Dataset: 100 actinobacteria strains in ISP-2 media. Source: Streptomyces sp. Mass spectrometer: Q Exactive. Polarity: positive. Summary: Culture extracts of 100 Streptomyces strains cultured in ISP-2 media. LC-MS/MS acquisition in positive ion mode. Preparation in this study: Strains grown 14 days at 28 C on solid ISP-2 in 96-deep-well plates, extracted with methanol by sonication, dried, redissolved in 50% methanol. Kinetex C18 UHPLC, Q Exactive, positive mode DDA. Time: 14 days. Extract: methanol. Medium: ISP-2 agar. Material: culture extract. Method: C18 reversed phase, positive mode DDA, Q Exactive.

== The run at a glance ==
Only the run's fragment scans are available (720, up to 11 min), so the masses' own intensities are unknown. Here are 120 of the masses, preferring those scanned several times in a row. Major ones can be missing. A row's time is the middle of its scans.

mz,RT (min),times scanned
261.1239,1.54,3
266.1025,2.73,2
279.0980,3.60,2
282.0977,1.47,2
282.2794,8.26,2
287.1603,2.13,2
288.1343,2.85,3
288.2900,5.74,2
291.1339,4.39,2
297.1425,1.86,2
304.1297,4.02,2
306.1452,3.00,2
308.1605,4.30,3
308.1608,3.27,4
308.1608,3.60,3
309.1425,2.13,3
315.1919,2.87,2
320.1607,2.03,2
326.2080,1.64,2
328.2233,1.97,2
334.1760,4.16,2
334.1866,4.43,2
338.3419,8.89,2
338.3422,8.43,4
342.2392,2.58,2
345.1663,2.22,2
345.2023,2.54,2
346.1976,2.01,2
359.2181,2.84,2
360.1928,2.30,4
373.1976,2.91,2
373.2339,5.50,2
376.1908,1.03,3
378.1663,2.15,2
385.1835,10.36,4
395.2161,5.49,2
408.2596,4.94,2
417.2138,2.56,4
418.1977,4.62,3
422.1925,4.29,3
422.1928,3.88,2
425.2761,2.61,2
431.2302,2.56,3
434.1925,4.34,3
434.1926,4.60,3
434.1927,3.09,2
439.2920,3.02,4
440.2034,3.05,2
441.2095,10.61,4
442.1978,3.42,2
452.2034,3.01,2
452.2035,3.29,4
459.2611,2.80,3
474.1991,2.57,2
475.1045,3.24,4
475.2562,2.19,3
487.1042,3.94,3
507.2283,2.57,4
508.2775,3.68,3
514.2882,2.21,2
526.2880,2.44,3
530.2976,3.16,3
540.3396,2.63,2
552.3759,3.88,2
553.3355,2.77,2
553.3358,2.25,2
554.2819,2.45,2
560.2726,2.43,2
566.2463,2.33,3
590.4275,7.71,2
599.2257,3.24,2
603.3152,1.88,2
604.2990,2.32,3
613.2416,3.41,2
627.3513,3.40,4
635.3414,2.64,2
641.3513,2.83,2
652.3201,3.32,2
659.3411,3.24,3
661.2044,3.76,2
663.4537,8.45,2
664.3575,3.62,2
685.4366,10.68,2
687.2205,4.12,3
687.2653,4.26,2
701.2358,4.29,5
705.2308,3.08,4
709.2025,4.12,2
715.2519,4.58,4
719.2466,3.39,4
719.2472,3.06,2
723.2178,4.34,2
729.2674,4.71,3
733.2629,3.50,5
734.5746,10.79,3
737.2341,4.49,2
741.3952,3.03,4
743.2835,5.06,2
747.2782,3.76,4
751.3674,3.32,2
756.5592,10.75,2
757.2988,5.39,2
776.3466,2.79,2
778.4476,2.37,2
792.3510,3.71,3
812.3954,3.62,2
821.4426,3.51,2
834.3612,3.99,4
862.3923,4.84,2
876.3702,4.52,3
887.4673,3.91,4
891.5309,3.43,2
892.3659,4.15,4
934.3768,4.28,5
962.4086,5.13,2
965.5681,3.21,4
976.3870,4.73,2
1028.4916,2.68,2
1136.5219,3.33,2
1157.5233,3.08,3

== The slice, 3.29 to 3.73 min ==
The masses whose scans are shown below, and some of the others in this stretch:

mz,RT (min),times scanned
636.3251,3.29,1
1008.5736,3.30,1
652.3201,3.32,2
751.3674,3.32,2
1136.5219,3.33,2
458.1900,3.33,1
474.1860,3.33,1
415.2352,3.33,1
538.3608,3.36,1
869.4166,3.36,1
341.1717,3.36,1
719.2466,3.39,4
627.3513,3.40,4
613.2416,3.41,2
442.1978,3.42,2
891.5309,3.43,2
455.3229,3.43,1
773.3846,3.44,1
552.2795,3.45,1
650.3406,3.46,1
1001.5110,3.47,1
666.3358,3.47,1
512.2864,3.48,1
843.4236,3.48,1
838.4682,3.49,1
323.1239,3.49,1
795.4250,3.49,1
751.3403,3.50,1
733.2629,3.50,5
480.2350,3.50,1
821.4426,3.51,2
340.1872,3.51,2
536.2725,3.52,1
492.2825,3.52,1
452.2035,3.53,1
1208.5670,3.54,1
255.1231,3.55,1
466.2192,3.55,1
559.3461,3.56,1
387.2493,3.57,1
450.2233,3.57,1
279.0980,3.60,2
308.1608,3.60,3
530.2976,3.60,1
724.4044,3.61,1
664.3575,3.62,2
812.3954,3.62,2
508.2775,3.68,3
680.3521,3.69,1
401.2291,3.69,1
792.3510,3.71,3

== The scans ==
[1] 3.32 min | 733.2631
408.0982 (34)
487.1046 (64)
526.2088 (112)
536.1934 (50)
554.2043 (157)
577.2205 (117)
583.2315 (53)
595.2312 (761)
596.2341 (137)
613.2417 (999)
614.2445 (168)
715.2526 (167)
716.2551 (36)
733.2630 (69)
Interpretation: Neutral losses: H2O to 715.2526. Tentative formulas, best first: C35H42FN2O14+ 0.88. Top candidate: [M+H]+ of C35H41FN2O14. If C35H42FN2O14+: peaks explained: 715.2526 C35H40FN2O13+, 487.1046 C24H20FO10+. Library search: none.

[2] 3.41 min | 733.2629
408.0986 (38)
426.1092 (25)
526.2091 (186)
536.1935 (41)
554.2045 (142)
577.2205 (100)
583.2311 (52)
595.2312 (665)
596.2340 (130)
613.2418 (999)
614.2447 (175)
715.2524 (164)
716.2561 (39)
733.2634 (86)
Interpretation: Neutral losses: H2O to 715.2524. Tentative formulas, best first: C35H42FN2O14+ 0.89; C38H41N2O13+ 0.09. Top candidate: [M+H]+ of C35H41FN2O14. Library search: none.

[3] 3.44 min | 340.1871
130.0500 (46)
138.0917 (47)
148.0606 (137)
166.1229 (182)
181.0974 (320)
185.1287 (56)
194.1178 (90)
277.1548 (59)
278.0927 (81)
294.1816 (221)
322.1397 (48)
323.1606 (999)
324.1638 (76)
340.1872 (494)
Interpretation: The ion is C16H26N3O5+. Confidence 0.99.
Peak formulas, by exact mass:
m/z 340.1872 precursor
m/z 323.1606 C16H23N2O5+ loss of NH3
m/z 294.1816 C15H24N3O3+ loss of CH2O2
m/z 277.1548 C15H21N2O3+ loss of CH5NO2
m/z 194.1178 C11H16NO2+ loss of C5H10N2O3
m/z 185.1287 C9H17N2O2+ loss of C7H9NO3
m/z 181.0974 C9H13N2O2+ loss of C7H13NO3
m/z 166.1229 C10H16NO+ loss of C6H10N2O4
m/z 148.0606 C5H10NO4+ loss of C11H16N2O
m/z 138.0917 C8H12NO+
m/z 130.0500 C5H8NO3+

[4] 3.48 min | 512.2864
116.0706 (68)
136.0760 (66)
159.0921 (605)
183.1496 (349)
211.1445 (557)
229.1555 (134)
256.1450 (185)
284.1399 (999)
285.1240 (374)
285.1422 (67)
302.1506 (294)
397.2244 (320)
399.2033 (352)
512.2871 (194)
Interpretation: Tentative composition C27H38N5O5+. Another ion of the same compound would help confirm this. Confidence 0.53.
Peak formulas, by exact mass:
m/z 512.2871 precursor
m/z 399.2033 C21H27N4O4+ loss of C6H11NO
m/z 397.2244 C22H29N4O3+ loss of C5H9NO2
m/z 302.1506 C16H20N3O3+
m/z 285.1240 C16H17N2O3+
m/z 284.1399 C16H18N3O2+
m/z 256.1450 C15H18N3O+
m/z 229.1555 C11H21N2O3+
m/z 211.1445 C11H19N2O2+
m/z 183.1496 C10H19N2O+
m/z 159.0921 C10H11N2+
m/z 136.0760 C8H10NO+
m/z 116.0706 C5H10NO2+

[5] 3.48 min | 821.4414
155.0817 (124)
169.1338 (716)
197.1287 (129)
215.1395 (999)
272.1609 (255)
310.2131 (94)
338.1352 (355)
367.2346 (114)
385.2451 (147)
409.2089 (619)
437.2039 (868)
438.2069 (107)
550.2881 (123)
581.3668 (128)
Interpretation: Ion C38H61N8O12+, likely [M+H]+ of C38H60N8O12; structure open. Confidence 0.93. Class: Polypeptides.
Chance of each structure for C38H60N8O12 [M+H]+:
CC(C)CC(NC(=O)C(NC(=O)C1CCCN1C(=O)C(CCC(=O)O)NC(=O)C1CCC(=O)N1)C(C)C)C(=O)NCC(=O)N1CCCC1C(=O)NC(C(=O)O)C(C)C (in silico): 0.20
not listed: 0.80
Peak formulas, by exact mass:
m/z 310.2131 C16H28N3O3+
m/z 215.1395 C10H19N2O3+
m/z 197.1287 C10H17N2O2+
m/z 169.1338 C9H17N2O+
m/z 155.0817 C7H11N2O2+

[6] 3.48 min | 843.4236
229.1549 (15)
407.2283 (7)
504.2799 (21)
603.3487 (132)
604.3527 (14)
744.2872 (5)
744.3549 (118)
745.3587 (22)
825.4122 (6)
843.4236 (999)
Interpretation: Appears at about the same time as scan 5, and together they fit one molecule, C38H60N8O12, as [M+H]+ there and [M+Na]+ here. That would make the ion C38H60N8NaO12+.
Peak formulas, by exact mass:
m/z 843.4236 precursor
m/z 825.4122 C38H58N8NaO11+ loss of H2O
m/z 229.1549 C11H21N2O3+

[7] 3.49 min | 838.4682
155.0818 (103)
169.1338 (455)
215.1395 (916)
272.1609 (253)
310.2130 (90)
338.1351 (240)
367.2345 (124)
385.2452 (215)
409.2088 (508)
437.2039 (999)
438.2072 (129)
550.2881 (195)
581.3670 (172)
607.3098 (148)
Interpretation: Elutes with scan 5, and the two masses fit one molecule, C38H60N8O12, as [M+H]+ there and [M+NH4]+ here. So this ion is probably C38H64N9O12+.
Peak formulas, by exact mass:
m/z 310.2130 C16H28N3O3+
m/z 215.1395 C10H19N2O3+
m/z 169.1338 C9H17N2O+
m/z 155.0818 C7H11N2O2+

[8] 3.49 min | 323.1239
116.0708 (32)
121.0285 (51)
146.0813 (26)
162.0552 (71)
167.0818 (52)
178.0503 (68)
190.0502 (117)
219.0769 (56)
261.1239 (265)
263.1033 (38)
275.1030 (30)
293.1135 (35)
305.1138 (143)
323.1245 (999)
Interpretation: Ion C15H19N2O6+, likely [M+H]+ of C15H18N2O6; structure open. Confidence 0.83.
Chance of each structure for C15H18N2O6 [M+H]+:
O=C(O)CC(O)CCNC(=O)C1COC(c2ccccc2O)=N1 (in silico): 0.19
not listed: 0.81
Peak formulas, by exact mass:
m/z 323.1245 precursor
m/z 305.1138 C15H17N2O5+ loss of H2O
m/z 293.1135 C14H17N2O5+ loss of CH2O
m/z 275.1030 C14H15N2O4+ loss of CH4O2
m/z 263.1033 C13H15N2O4+ loss of C2H4O2
m/z 261.1239 C14H17N2O3+ loss of CH2O3
m/z 219.0769 C11H11N2O3+ loss of C4H8O3
m/z 190.0502 C10H8NO3+ loss of C5H11NO3
m/z 178.0503 C9H8NO3+ loss of C6H11NO3
m/z 167.0818 C8H11N2O2+ loss of C7H8O4
m/z 162.0552 C9H8NO2+ loss of C6H11NO4
m/z 146.0813 C6H12NO3+ loss of C9H7NO3
m/z 121.0285 C7H5O2+
m/z 116.0708 C5H10NO2+

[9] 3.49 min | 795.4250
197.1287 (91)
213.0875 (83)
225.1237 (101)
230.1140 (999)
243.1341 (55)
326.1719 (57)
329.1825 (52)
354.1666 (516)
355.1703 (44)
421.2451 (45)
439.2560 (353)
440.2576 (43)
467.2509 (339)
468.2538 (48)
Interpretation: Ion C36H59N8O12+, likely [M+H]+ of C36H58N8O12; structure open. Confidence 0.78.
Chance of each structure for C36H58N8O12 [M+H]+:
CCC(C)C(NC(=O)C(CCC(=O)O)NC(=O)C(CC(C)C)NC(=O)C1CCC(=O)N1)C(=O)NC(C(=O)N1CCCC1C(=O)NC(CC(N)=O)C(=O)O)C(C)C (in silico): 0.08
CCC(C)C(NC(=O)C1CCC(=O)N1)C(=O)NC(CCC(=O)O)C(=O)NC(C(=O)NC(C(=O)N1CCCC1C(=O)NC(CC(N)=O)C(=O)O)C(C)C)C(C)CC (in silico): 0.03
not listed: 0.89
Peak formulas, by exact mass:
m/z 225.1237 C11H17N2O3+
m/z 197.1287 C10H17N2O2+

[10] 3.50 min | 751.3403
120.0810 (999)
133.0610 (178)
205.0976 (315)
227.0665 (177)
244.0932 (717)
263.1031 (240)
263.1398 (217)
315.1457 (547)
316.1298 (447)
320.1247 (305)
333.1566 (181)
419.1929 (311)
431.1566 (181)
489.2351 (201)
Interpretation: Ion C36H47N8O10+, likely [M+H]+ of C36H46N8O10; structure open. Confidence 0.73.
Peak formulas, by exact mass:
m/z 315.1457 C16H19N4O3+
m/z 263.1398 C14H19N2O3+
m/z 205.0976 C11H13N2O2+
m/z 133.0610 C4H9N2O3+
m/z 120.0810 C8H10N+

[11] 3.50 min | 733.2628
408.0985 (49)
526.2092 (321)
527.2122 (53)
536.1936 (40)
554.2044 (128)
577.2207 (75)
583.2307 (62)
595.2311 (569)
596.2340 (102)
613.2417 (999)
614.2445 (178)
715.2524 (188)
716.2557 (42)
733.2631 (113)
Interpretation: Neutral losses: H2O to 715.2524. Tentative formulas, best first: C35H42FN2O14+ 0.85. Top candidate: [M+H]+ of C35H41FN2O14. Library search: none.

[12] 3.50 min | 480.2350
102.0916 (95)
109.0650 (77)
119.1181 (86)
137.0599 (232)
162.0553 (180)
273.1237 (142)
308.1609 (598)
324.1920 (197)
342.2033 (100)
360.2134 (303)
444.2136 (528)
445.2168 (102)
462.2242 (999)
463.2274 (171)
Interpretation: Neutral losses: H2O to 462.2242, 2 H2O to 444.2136. Fragments with one fitting formula: 119.1181 C5H15N2O+, 109.0650 C7H9O+, 102.0916 C5H12NO+. Tentative formulas, best first: C23H34N3O8+ 0.41; C24H30N7O4+ 0.11. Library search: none.

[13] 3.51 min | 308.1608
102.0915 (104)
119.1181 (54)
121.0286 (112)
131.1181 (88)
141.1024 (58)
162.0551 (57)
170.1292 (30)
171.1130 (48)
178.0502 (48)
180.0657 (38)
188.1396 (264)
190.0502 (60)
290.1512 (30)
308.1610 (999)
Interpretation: Tentative composition C15H22N3O4+. Confidence 0.82.
Peak formulas, by exact mass:
m/z 308.1610 precursor
m/z 290.1512 C15H20N3O3+ loss of H2O
m/z 190.0502 C10H8NO3+ loss of C5H14N2O
m/z 188.1396 C8H18N3O2+ loss of C7H4O2
m/z 180.0657 C9H10NO3+ loss of C6H12N2O
m/z 178.0502 C9H8NO3+ loss of C6H14N2O
m/z 171.1130 C8H15N2O2+ loss of C7H7NO2
m/z 170.1292 C8H16N3O+ loss of C7H6O3
m/z 162.0551 C9H8NO2+ loss of C6H14N2O2
m/z 141.1024 C7H13N2O+ loss of C8H9NO3
m/z 131.1181 C6H15N2O+ loss of C9H7NO3
m/z 121.0286 C7H5O2+ loss of C8H17N3O2
m/z 119.1181 C5H15N2O+ loss of C10H7NO3
m/z 102.0915 C5H12NO+

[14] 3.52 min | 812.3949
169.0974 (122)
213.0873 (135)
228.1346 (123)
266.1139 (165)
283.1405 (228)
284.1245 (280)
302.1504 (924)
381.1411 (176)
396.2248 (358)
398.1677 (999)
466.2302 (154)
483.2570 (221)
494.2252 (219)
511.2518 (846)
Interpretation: Ion C38H54N9O11+, likely [M+H]+ of C38H53N9O11; structure open. Confidence 0.78.
Peak formulas, by exact mass:
m/z 302.1504 C16H20N3O3+
m/z 228.1346 C10H18N3O3+
m/z 169.0974 C8H13N2O2+

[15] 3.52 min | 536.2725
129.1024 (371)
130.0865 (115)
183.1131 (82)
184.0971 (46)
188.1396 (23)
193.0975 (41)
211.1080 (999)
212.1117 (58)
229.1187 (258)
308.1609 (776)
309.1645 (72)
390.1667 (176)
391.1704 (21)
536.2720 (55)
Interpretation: Fragments with one fitting formula: 130.0865 C6H12NO2+, 129.1024 C6H13N2O+. Formula: undetermined. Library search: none.

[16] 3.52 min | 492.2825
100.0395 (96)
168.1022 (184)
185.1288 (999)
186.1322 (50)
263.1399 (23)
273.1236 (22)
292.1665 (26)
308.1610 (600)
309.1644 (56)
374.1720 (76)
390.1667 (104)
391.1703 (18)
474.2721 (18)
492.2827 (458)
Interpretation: Fragments with one fitting formula: 100.0395 C4H6NO2+. Formula: undetermined. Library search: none.

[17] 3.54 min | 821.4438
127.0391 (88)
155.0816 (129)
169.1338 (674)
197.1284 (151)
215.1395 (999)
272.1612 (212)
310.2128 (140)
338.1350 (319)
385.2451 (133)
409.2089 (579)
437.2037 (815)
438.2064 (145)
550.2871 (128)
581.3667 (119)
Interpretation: Ion C38H61N8O12+, likely [M+H]+ of C38H60N8O12; structure open. Confidence 0.91.
Chance of each structure for C38H60N8O12 [M+H]+:
CC(C)CC(NC(=O)C(NC(=O)C1CCCN1C(=O)C(CCC(=O)O)NC(=O)C1CCC(=O)N1)C(C)C)C(=O)NCC(=O)N1CCCC1C(=O)NC(C(=O)O)C(C)C (in silico): 0.20
not listed: 0.80
Peak formulas, by exact mass:
m/z 310.2128 C16H28N3O3+
m/z 215.1395 C10H19N2O3+
m/z 197.1284 C10H17N2O2+
m/z 169.1338 C9H17N2O+
m/z 155.0816 C7H11N2O2+
m/z 127.0391 C6H7O3+

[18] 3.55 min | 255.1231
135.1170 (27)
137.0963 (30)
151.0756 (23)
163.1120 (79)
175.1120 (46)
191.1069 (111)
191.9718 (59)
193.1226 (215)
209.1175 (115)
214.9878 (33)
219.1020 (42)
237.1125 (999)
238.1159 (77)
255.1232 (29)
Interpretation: Ion C13H19O5+, likely [M+H]+ of C13H18O5; structure open. Confidence 0.97.
Chance of each structure for C13H18O5 [M+H]+:
CC12OC(C)(C3OOC1O3)C1CCCCC2C1=O: 0.32
not listed: 0.68
Peak formulas, by exact mass:
m/z 255.1232 precursor
m/z 237.1125 C13H17O4+ loss of H2O
m/z 219.1020 C13H15O3+ loss of 2 H2O
m/z 209.1175 C12H17O3+ loss of CH2O2
m/z 193.1226 C12H17O2+ loss of CH2O3
m/z 191.1069 C12H15O2+ loss of CH2O2 + H2O
m/z 175.1120 C12H15O+ loss of CH4O4
m/z 163.1120 C11H15O+ loss of C2H4O4

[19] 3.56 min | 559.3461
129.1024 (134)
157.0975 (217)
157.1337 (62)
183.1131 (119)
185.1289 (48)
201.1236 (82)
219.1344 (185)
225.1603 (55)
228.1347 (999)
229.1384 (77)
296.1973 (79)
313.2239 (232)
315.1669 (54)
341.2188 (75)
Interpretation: Tentative composition C25H47N6O8+. Confidence 0.78.
Peak formulas, by exact mass:
m/z 315.1669 C13H23N4O5+
m/z 313.2239 C15H29N4O3+
m/z 296.1973 C15H26N3O3+
m/z 228.1347 C10H18N3O3+
m/z 225.1603 C12H21N2O2+
m/z 201.1236 C9H17N2O3+
m/z 185.1289 C9H17N2O2+
m/z 183.1131 C9H15N2O2+
m/z 157.1337 C8H17N2O+
m/z 157.0975 C7H13N2O2+
m/z 129.1024 C6H13N2O+

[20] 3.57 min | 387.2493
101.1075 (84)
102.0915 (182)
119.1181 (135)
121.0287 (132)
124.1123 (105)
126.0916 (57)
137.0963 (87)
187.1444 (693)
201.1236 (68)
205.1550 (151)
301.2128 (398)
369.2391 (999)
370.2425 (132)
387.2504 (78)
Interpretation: Tentative composition C19H35N2O6+. Confidence 0.85.
Peak formulas, by exact mass:
m/z 387.2504 precursor
m/z 369.2391 C19H33N2O5+ loss of H2O
m/z 301.2128 C15H29N2O4+ loss of C4H6O2
m/z 205.1550 C9H21N2O3+ loss of C10H14O3
m/z 201.1236 C9H17N2O3+ loss of C10H18O3
m/z 187.1444 C9H19N2O2+
m/z 137.0963 C9H13O+
m/z 126.0916 C7H12NO+
m/z 124.1123 C8H14N+
m/z 121.0287 C7H5O2+
m/z 119.1181 C5H15N2O+
m/z 102.0915 C5H12NO+
m/z 101.1075 C5H13N2+

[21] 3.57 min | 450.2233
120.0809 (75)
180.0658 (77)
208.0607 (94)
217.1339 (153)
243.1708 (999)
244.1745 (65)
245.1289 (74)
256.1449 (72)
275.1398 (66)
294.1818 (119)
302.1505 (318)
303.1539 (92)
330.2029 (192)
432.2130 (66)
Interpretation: Tentative composition C22H32N3O7+. Confidence 0.59.
Chance of each structure for C22H31N3O7 [M+H]+:
COc1ccc(NC(=O)NC2CCC(CC(=O)NC3CCC3)OC2COC(C)=O)cc1O (in silico): 0.11
not listed: 0.89
Peak formulas, by exact mass:
m/z 432.2130 C22H30N3O6+ loss of H2O
m/z 330.2029 C15H28N3O5+ loss of C7H4O2
m/z 302.1505 C16H20N3O3+ loss of C6H12O4
m/z 294.1818 C15H24N3O3+ loss of C7H8O4
m/z 275.1398 C15H19N2O3+ loss of C7H13NO4
m/z 256.1449 C15H18N3O+ loss of C7H14O6
m/z 245.1289 C14H17N2O2+
m/z 243.1708 C12H23N2O3+
m/z 217.1339 C13H17N2O+
m/z 208.0607 C10H10NO4+
m/z 180.0658 C9H10NO3+
m/z 120.0809 C8H10N+

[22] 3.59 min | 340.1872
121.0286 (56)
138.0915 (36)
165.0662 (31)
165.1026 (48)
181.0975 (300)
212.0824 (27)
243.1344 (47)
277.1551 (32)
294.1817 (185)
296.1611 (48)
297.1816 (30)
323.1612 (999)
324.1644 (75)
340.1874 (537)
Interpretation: Ion C16H26N3O5+, likely [M+H]+ of C16H25N3O5; structure open. Confidence 0.71.
Peak formulas, by exact mass:
m/z 340.1874 precursor
m/z 323.1612 C16H23N2O5+ loss of NH3
m/z 296.1611 C14H22N3O4+ loss of C2H4O
m/z 294.1817 C15H24N3O3+ loss of CH2O2
m/z 243.1344 C11H19N2O4+ loss of C5H7NO
m/z 181.0975 C9H13N2O2+ loss of C7H13NO3
m/z 165.1026 C9H13N2O+ loss of C7H13NO4
m/z 121.0286 C7H5O2+

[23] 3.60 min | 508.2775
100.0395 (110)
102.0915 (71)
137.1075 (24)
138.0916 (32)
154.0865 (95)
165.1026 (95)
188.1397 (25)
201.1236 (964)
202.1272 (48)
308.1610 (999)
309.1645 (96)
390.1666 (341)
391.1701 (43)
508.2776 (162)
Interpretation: Fragments with one fitting formula: 165.1026 C9H13N2O+, 154.0865 C8H12NO2+, 102.0915 C5H12NO+, 100.0395 C4H6NO2+. Formula: undetermined. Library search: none.

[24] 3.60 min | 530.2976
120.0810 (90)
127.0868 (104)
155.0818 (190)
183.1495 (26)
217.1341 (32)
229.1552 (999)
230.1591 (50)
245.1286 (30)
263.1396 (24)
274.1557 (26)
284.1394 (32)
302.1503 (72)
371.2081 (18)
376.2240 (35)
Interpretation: Ion C27H40N5O6+, likely [M+H]+ of C27H39N5O6; structure open. Confidence 0.97. Class: Polypeptides.
Chance of each structure for C27H39N5O6 [M+H]+:
CCC(C)C(NC(=O)C1CCCN1C(=O)C(Cc1ccccc1)NC(=O)C1CCCN1C(=O)CN)C(=O)O: 0.49
CC(C)CC(NC(=O)C1CCCN1C(=O)C(Cc1ccccc1)NC(=O)C1CCCN1C(=O)CN)C(=O)O: 0.21
not listed: 0.30
Peak formulas, by exact mass:
m/z 302.1503 C16H20N3O3+
m/z 229.1552 C11H21N2O3+
m/z 155.0818 C7H11N2O2+
m/z 127.0868 C6H11N2O+
m/z 120.0810 C8H10N+

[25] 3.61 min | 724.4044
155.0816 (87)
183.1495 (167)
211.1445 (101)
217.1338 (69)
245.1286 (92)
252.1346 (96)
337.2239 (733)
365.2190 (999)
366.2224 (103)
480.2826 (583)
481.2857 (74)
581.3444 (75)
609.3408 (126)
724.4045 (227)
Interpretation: Ion C37H54N7O8+, likely [M+H]+ of C37H53N7O8; structure open. Confidence 0.99. Class: Polypeptides.
Chance of each structure for C37H53N7O8 [M+H]+:
CCC(C)C(NC(=O)C1CCCN1C(=O)CNC(=O)C1CCCN1C(=O)C(Cc1ccccc1)NC(=O)C1CCCN1)C(=O)N1CCCC1C(=O)O (in silico): 0.15
CC(C)CC(NC(=O)C1CCCN1C(=O)CNC(=O)C1CCCN1C(=O)C(Cc1ccccc1)NC(=O)C1CCCN1)C(=O)N1CCCC1C(=O)O (in silico): 0.03
not listed: 0.82
Peak formulas, by exact mass:
m/z 724.4045 precursor
m/z 480.2826 C23H38N5O6+
m/z 252.1346 C12H18N3O3+
m/z 245.1286 C14H17N2O2+
m/z 217.1338 C13H17N2O+
m/z 211.1445 C11H19N2O2+
m/z 183.1495 C10H19N2O+
m/z 155.0816 C7H11N2O2+

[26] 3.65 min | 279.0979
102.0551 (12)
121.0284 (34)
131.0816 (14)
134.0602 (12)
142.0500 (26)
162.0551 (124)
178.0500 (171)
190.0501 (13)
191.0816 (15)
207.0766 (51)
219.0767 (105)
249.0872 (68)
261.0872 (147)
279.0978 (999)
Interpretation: Ion C13H15N2O5+, likely [M+H]+ of C13H14N2O5; structure open. Confidence 0.75.
Peak formulas, by exact mass:
m/z 279.0978 precursor
m/z 261.0872 C13H13N2O4+ loss of H2O
m/z 249.0872 C12H13N2O4+ loss of CH2O
m/z 219.0767 C11H11N2O3+ loss of C2H4O2
m/z 207.0766 C10H11N2O3+ loss of C3H4O2
m/z 191.0816 C10H11N2O2+ loss of C3H4O3
m/z 190.0501 C10H8NO3+ loss of C3H7NO2
m/z 178.0500 C9H8NO3+ loss of C4H7NO2
m/z 162.0551 C9H8NO2+ loss of C4H7NO3
m/z 142.0500 C6H8NO3+ loss of C7H7NO2
m/z 134.0602 C8H8NO+ loss of C5H7NO4
m/z 131.0816 C5H11N2O2+ loss of C8H4O3
m/z 121.0284 C7H5O2+ loss of C6H10N2O3
m/z 102.0551 C4H8NO2+ loss of C9H7NO3

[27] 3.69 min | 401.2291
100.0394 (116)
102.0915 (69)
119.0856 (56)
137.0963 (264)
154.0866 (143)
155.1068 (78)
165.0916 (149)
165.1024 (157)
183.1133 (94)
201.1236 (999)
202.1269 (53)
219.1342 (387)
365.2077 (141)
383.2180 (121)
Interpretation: Neutral losses: H2O to 383.2180, 2 H2O to 365.2077. Tentative formulas, best first: C19H33N2O7+ 0.62; C20H29N6O3+ 0.09. Top candidate: [M+H]+ of C19H32N2O7. If C19H33N2O7+: fragments: 383.2180 C19H31N2O6+, 365.2077 C19H29N2O5+, 219.1342 C9H19N2O4+, 201.1236 C9H17N2O3+, 183.1133 C9H15N2O2+, 165.1024 C9H13N2O+, 165.0916 C10H13O2+, 155.1068 C9H15O2+, 154.0866 C8H12NO2+, 137.0963 C9H13O+, 119.0856 C9H11+, 102.0915 C5H12NO+, 100.0394 C4H6NO2+. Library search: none.

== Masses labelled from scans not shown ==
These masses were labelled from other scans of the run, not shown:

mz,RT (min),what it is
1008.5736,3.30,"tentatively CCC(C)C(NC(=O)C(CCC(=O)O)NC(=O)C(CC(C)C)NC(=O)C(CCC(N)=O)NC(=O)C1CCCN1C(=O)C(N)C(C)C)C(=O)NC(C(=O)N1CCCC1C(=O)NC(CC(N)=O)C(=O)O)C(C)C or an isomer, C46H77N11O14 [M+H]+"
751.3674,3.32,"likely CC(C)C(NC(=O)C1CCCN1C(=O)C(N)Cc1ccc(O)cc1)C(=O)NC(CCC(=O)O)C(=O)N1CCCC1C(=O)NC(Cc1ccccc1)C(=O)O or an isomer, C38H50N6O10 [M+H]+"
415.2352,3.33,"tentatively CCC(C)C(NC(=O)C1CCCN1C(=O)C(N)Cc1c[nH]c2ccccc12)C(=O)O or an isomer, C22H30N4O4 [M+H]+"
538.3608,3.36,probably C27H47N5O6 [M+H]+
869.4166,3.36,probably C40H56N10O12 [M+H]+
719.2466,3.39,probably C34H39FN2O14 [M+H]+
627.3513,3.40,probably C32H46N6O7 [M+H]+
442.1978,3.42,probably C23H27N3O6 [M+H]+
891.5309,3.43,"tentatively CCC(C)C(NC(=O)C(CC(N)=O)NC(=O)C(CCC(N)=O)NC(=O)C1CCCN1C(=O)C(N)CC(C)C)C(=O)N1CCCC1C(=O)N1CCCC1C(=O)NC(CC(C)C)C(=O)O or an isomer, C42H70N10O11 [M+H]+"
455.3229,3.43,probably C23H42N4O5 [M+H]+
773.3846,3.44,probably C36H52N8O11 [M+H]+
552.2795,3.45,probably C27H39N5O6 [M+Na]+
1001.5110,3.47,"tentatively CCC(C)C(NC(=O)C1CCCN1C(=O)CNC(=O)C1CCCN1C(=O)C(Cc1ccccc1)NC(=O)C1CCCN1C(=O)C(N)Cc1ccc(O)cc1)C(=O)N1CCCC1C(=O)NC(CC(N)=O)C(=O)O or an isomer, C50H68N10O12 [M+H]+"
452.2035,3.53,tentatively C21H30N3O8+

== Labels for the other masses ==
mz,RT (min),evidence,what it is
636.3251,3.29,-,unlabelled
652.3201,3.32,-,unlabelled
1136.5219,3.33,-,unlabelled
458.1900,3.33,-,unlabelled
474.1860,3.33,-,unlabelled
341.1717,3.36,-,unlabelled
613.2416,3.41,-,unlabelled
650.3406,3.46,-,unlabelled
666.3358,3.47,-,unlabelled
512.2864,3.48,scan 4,tentatively C27H38N5O5+
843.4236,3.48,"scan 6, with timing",probably [M+Na]+ of the molecule that gives 821.4426 (C38H60N8O12)
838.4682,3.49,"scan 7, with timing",probably [M+NH4]+ of the molecule that gives 821.4426 (C38H60N8O12)
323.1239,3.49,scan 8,probably C15H18N2O6 [M+H]+
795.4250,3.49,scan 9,probably C36H58N8O12 [M+H]+
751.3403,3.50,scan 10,probably C36H46N8O10 [M+H]+
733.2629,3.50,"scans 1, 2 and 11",unlabelled
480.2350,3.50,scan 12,unlabelled
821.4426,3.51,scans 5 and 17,probably C38H60N8O12 [M+H]+
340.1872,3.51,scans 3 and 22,probably C16H25N3O5 [M+H]+
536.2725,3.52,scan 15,unlabelled
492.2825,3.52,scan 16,unlabelled
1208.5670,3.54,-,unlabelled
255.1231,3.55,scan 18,probably C13H18O5 [M+H]+
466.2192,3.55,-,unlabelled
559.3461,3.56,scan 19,tentatively C25H47N6O8+
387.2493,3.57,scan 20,tentatively C19H35N2O6+
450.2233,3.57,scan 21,tentatively C22H32N3O7+
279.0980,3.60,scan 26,probably C13H14N2O5 [M+H]+
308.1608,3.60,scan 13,tentatively C15H22N3O4+
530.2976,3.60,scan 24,probably C27H39N5O6 [M+H]+
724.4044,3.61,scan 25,probably C37H53N7O8 [M+H]+
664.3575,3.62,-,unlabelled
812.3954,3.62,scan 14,probably C38H53N9O11 [M+H]+
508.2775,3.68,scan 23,unlabelled
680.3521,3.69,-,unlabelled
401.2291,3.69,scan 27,unlabelled
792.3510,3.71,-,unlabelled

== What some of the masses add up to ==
- At 3.51 min, 3 masses probably come from one molecule, C38H60N8O12: 821.4426 [M+H]+, 843.4236 [M+Na]+ and 838.4682 [M+NH4]+.